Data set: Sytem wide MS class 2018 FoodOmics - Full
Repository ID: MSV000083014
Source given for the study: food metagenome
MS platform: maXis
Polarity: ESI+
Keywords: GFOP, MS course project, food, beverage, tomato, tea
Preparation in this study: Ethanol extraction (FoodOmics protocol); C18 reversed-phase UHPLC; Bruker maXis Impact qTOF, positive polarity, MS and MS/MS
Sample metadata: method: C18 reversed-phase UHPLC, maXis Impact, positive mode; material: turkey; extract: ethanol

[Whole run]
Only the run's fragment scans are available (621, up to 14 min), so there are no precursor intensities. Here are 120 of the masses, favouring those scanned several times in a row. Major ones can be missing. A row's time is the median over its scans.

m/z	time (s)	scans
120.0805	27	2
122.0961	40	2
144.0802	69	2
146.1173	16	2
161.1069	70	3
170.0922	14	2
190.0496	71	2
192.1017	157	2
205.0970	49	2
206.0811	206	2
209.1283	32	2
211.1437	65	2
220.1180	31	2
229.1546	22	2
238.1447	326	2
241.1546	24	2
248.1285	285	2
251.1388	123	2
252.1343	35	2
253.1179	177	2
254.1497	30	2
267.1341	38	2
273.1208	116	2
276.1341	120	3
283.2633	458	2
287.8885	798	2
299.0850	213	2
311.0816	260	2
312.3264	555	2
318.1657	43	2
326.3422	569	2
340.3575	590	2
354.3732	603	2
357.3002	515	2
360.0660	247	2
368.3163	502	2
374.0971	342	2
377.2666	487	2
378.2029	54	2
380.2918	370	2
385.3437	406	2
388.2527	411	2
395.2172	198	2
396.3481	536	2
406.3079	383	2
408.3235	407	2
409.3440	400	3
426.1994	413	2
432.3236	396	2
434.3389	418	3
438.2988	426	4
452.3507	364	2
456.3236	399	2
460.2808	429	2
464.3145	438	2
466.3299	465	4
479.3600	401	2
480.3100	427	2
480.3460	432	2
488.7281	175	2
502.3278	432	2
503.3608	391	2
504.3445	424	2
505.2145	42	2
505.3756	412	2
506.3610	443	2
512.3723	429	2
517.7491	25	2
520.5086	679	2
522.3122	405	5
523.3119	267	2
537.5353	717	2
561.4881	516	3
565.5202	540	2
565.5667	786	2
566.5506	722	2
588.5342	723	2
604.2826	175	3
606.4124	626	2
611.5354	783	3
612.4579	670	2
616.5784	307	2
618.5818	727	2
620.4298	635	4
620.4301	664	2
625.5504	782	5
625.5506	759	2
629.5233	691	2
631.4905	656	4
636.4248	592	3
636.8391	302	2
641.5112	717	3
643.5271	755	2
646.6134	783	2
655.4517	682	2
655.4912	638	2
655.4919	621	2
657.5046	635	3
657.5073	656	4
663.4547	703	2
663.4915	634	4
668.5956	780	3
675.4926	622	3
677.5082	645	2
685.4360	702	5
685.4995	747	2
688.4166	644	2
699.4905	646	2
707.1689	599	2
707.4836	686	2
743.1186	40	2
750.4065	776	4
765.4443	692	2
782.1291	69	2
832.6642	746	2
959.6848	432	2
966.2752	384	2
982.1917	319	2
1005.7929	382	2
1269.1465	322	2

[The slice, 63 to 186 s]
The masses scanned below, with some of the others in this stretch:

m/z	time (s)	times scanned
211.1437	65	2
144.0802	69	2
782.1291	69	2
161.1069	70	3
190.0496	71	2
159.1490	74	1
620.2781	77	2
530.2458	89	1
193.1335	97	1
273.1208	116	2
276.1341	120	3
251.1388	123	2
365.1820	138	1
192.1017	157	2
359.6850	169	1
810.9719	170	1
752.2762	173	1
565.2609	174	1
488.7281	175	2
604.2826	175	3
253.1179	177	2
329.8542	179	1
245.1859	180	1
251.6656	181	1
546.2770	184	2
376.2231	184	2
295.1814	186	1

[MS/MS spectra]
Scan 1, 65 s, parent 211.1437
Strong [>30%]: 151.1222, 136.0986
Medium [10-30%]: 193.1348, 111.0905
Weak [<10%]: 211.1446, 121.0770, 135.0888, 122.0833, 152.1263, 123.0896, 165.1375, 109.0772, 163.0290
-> Precursor loses C2H4O2 to 151.1222. C11H19N2O2+; most likely C11H18N2O2 as [M+H]+. No structure assigned.

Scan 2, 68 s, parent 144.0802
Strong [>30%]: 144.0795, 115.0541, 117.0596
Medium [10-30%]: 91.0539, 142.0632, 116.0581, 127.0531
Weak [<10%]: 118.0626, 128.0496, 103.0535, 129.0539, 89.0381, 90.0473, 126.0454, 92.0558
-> The ion is C10H10N+. Likely class: Indoles and derivatives.

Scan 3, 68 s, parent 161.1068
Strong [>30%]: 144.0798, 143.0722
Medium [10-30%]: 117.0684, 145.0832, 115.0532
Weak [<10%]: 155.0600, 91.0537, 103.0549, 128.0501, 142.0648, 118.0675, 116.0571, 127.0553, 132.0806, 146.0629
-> Precursor loses NH3 to 144.0798. Likely Tryptamine, NCCc1c[nH]c2ccccc12 (C10H12N2, [M+H]+). Likely class: Indoles and derivatives.
Possible structures for C10H12N2 [M+H]+ (probability):
0.83 Tryptamine, NCCc1c[nH]c2ccccc12
0.17 none of these

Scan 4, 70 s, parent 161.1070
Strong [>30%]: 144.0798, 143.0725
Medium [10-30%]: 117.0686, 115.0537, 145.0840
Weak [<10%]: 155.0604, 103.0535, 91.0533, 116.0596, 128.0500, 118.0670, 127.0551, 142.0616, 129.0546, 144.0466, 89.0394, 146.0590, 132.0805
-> Precursor loses NH3 to 144.0798. Likely Tryptamine, NCCc1c[nH]c2ccccc12 (C10H12N2, [M+H]+). Likely class: Indoles and derivatives.
Possible structures for C10H12N2 [M+H]+ (probability):
0.83 Tryptamine, NCCc1c[nH]c2ccccc12
0.17 none of these

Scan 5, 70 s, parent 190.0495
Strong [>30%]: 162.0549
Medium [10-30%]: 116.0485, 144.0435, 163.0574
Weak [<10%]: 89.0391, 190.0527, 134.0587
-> Kynurenic acid, C10H7NO3, [M+H]+, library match (level 2). SMILES O=C(O)c1cc(=O)c2ccccc2[nH]1 Alternative with the same formula: 1-oxo-1,2-dihydroisoquinoline-3-carboxylic acid (O=C(O)c1cc2ccccc2c(=O)[nH]1). (Organoheterocyclic compounds / Quinolines and derivatives)

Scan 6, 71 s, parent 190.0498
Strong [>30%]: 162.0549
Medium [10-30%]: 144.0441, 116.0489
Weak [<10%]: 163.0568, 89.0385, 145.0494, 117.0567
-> Precursor loses CO to 162.0549, CH2O2 to 144.0441, C2H2O3 to 116.0489. Likely Kynurenic acid, O=C(O)c1cc(=O)c2ccccc2[nH]1 (C10H7NO3, [M+H]+). Likely class: Quinolines and derivatives.
Possible structures for C10H7NO3 [M+H]+ (probability):
0.80 Kynurenic acid, O=C(O)c1cc(=O)c2ccccc2[nH]1
0.05 8-hydroxy-2-quinolinecarboxylic acid, O=C(O)c1ccc2cccc(O)c2n1
0.15 none of these

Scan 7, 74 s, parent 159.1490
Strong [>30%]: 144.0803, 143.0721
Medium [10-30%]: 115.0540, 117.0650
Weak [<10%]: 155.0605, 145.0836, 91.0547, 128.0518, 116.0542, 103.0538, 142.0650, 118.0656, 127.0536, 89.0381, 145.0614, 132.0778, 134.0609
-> Unknown.

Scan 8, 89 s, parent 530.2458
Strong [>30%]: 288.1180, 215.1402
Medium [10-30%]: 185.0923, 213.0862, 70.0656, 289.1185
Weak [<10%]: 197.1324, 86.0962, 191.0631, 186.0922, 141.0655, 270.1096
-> The ion is C22H36N5O10+. Likely class: Polypeptides.

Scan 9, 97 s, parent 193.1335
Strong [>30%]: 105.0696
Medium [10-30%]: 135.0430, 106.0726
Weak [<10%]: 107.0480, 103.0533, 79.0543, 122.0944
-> C11H17N2O+; most likely C11H16N2O as [M+H]+. No structure assigned.
Possible structures for C11H16N2O [M+H]+ (probability):
0.22 1-ethyl-3-(2-phenylethyl)urea, CCNC(=O)NCCc1ccccc1
0.18 3-amino-N-(2-phenylethyl)propanamide, NCCC(=O)NCCc1ccccc1
0.03 2-(methylamino)-N-(2-phenylethyl)acetamide, CNCC(=O)NCCc1ccccc1
0.57 none of these

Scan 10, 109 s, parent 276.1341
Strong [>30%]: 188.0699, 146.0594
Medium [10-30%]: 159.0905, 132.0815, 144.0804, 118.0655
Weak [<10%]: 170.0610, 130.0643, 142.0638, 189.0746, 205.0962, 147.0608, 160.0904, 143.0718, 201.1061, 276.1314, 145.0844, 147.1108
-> Likely Alanyl-tryptophan, CC(N)C(=O)NC(Cc1c[nH]c2ccccc12)C(=O)O or a close isomer (C14H17N3O3, [M+H]+). Likely class: Carboxylic acids and derivatives.

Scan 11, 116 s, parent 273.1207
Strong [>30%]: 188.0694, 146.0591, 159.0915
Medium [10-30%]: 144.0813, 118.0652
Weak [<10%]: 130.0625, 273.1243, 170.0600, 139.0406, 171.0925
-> By mass alone: 159.0915 C10H11N2+, 144.0813 C10H10N+, 118.0652 C8H8N+.

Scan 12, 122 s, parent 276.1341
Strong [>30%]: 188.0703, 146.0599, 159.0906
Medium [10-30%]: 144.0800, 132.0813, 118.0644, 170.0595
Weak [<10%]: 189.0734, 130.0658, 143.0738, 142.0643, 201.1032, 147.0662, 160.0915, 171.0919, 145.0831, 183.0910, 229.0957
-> Likely Alanyl-tryptophan, CC(N)C(=O)NC(Cc1c[nH]c2ccccc12)C(=O)O or a close isomer (C14H17N3O3, [M+H]+). Likely class: Carboxylic acids and derivatives.

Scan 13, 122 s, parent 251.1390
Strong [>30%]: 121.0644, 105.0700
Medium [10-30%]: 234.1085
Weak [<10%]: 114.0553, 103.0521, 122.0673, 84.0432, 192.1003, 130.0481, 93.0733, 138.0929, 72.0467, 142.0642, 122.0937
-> C13H19N2O3+; most likely C13H18N2O3 as [M+H]+. No structure assigned. Likely class: Carboxylic acids and derivatives. A better scan would help confirm this.
Possible structures for C13H18N2O3 [M+H]+ (probability):
0.21 2-amino-5-oxo-5-(2-phenylethylamino)pentanoic acid, NC(CCC(=O)NCCc1ccccc1)C(=O)O (in silico)
0.79 none of these

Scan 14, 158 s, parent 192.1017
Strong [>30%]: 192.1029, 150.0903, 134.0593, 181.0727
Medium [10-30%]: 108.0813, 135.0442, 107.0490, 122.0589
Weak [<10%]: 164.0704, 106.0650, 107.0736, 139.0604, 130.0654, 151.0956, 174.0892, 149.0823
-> The ion is C11H14NO2+. Likely class: Pyridines and derivatives.

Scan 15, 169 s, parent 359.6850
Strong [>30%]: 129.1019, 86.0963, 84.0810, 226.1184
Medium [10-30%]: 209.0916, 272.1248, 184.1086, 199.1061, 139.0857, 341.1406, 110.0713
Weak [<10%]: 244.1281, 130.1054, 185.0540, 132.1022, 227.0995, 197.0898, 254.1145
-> By mass alone: 132.1022 C6H14NO2+, 86.0963 C5H12N+, 84.0810 C5H10N+.

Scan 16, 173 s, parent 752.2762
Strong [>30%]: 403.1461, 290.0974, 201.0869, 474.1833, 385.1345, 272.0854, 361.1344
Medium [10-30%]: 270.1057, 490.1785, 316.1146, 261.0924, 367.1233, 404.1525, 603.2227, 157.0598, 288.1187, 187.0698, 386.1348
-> By mass alone: 157.0598 C6H9N2O3+.

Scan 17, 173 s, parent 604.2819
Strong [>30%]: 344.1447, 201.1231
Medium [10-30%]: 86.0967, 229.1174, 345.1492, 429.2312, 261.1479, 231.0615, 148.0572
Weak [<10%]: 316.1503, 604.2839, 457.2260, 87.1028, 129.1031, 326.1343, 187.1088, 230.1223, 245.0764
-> C25H42N5O12+; most likely C25H41N5O12 as [M+H]+. No structure assigned.
Possible structures for C25H41N5O12 [M+H]+ (probability):
0.07 CCC(C)C(N)C(=O)NC(CC(=O)O)C(=O)NC(CC(=O)O)C(=O)NC(C(=O)NC(CCC(=O)O)C(=O)O)C(C)CC (in silico)
0.05 CCC(C)C(NC(=O)C(CC(=O)O)NC(=O)C(CC(=O)O)NC(=O)C(N)CC(C)C)C(=O)NC(CCC(=O)O)C(=O)O (in silico)
0.88 none of these

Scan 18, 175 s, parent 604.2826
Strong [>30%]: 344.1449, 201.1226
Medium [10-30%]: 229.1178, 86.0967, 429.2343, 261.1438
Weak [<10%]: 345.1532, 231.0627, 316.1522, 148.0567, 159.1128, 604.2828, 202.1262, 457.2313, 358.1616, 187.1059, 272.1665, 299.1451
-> C25H42N5O12+; most likely C25H41N5O12 as [M+H]+. No structure assigned.
Possible structures for C25H41N5O12 [M+H]+ (probability):
0.07 CCC(C)C(N)C(=O)NC(CC(=O)O)C(=O)NC(CC(=O)O)C(=O)NC(C(=O)NC(CCC(=O)O)C(=O)O)C(C)CC (in silico)
0.05 CCC(C)C(NC(=O)C(CC(=O)O)NC(=O)C(CC(=O)O)NC(=O)C(N)CC(C)C)C(=O)NC(CCC(=O)O)C(=O)O (in silico)
0.88 none of these

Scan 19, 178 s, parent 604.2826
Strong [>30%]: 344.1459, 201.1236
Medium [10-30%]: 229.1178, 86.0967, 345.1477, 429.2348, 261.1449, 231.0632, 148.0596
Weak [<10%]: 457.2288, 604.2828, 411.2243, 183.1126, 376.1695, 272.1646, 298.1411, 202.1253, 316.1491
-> C25H42N5O12+; most likely C25H41N5O12 as [M+H]+. No structure assigned.
Possible structures for C25H41N5O12 [M+H]+ (probability):
0.07 CCC(C)C(N)C(=O)NC(CC(=O)O)C(=O)NC(CC(=O)O)C(=O)NC(C(=O)NC(CCC(=O)O)C(=O)O)C(C)CC (in silico)
0.05 CCC(C)C(NC(=O)C(CC(=O)O)NC(=O)C(CC(=O)O)NC(=O)C(N)CC(C)C)C(=O)NC(CCC(=O)O)C(=O)O (in silico)
0.88 none of these

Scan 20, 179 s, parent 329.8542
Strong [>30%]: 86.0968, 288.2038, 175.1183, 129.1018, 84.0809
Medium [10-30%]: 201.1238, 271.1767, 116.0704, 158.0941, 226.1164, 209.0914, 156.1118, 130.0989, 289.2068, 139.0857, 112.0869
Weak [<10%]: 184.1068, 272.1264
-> By mass alone: 116.0704 C5H10NO2+, 86.0968 C5H12N+, 84.0809 C5H10N+.

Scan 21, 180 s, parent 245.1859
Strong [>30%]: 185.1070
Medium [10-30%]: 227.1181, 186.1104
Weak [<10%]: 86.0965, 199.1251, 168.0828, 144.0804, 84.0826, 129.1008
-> Ion formula probably C12H25N2O3+. Much of the strong signal is not assigned to this ion.

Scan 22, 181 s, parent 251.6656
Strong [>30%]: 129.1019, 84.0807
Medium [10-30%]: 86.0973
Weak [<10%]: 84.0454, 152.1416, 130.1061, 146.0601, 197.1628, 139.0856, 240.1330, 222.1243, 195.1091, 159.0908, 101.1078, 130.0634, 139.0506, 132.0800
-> Unknown.

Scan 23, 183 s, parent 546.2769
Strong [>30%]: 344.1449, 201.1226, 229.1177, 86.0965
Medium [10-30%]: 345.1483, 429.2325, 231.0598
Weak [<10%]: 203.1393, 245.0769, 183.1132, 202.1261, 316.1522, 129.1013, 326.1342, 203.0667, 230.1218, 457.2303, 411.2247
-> C23H40N5O10+; most likely C23H39N5O10 as [M+H]+. No structure assigned. Likely class: Polypeptides.

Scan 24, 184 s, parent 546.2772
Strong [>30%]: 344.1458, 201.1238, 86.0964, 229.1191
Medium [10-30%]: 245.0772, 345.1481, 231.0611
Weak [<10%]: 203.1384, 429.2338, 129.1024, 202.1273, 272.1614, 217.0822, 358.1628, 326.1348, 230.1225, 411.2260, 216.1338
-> C23H40N5O10+; most likely C23H39N5O10 as [M+H]+. No structure assigned. Likely class: Polypeptides.

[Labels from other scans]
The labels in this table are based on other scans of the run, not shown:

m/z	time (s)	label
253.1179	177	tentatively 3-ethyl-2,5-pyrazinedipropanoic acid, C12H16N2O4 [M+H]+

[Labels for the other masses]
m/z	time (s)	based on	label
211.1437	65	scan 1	probably C11H18N2O2 [M+H]+
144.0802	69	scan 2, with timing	probably [M+H-NH3]+ of the molecule that gives 161.1069 (likely Tryptamine)
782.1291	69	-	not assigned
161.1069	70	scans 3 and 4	likely Tryptamine, C10H12N2 [M+H]+
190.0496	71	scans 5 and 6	putatively Kynurenic acid or an isomer, C10H7NO3 [M+H]+
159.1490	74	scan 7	not assigned
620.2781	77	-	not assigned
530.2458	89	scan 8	C22H36N5O10+
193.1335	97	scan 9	probably C11H16N2O [M+H]+
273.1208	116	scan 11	not assigned
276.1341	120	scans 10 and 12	likely Alanyl-tryptophan or an isomer, C14H17N3O3 [M+H]+
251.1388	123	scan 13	probably C13H18N2O3 [M+H]+
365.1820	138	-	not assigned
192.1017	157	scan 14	C11H14NO2+
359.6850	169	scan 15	not assigned
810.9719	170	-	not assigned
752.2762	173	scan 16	not assigned
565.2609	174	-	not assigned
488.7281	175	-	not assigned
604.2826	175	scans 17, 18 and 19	probably C25H41N5O12 [M+H]+
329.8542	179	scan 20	not assigned
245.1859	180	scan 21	tentatively C12H25N2O3+ (the spectrum may be mixed)
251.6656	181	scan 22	not assigned
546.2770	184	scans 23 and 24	probably C23H39N5O10 [M+H]+
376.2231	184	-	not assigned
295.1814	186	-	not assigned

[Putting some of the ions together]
- At 70 s, 2 masses probably come from one molecule, likely Tryptamine (C10H12N2): 161.1069 [M+H]+ and 144.0802 [M+H-NH3]+.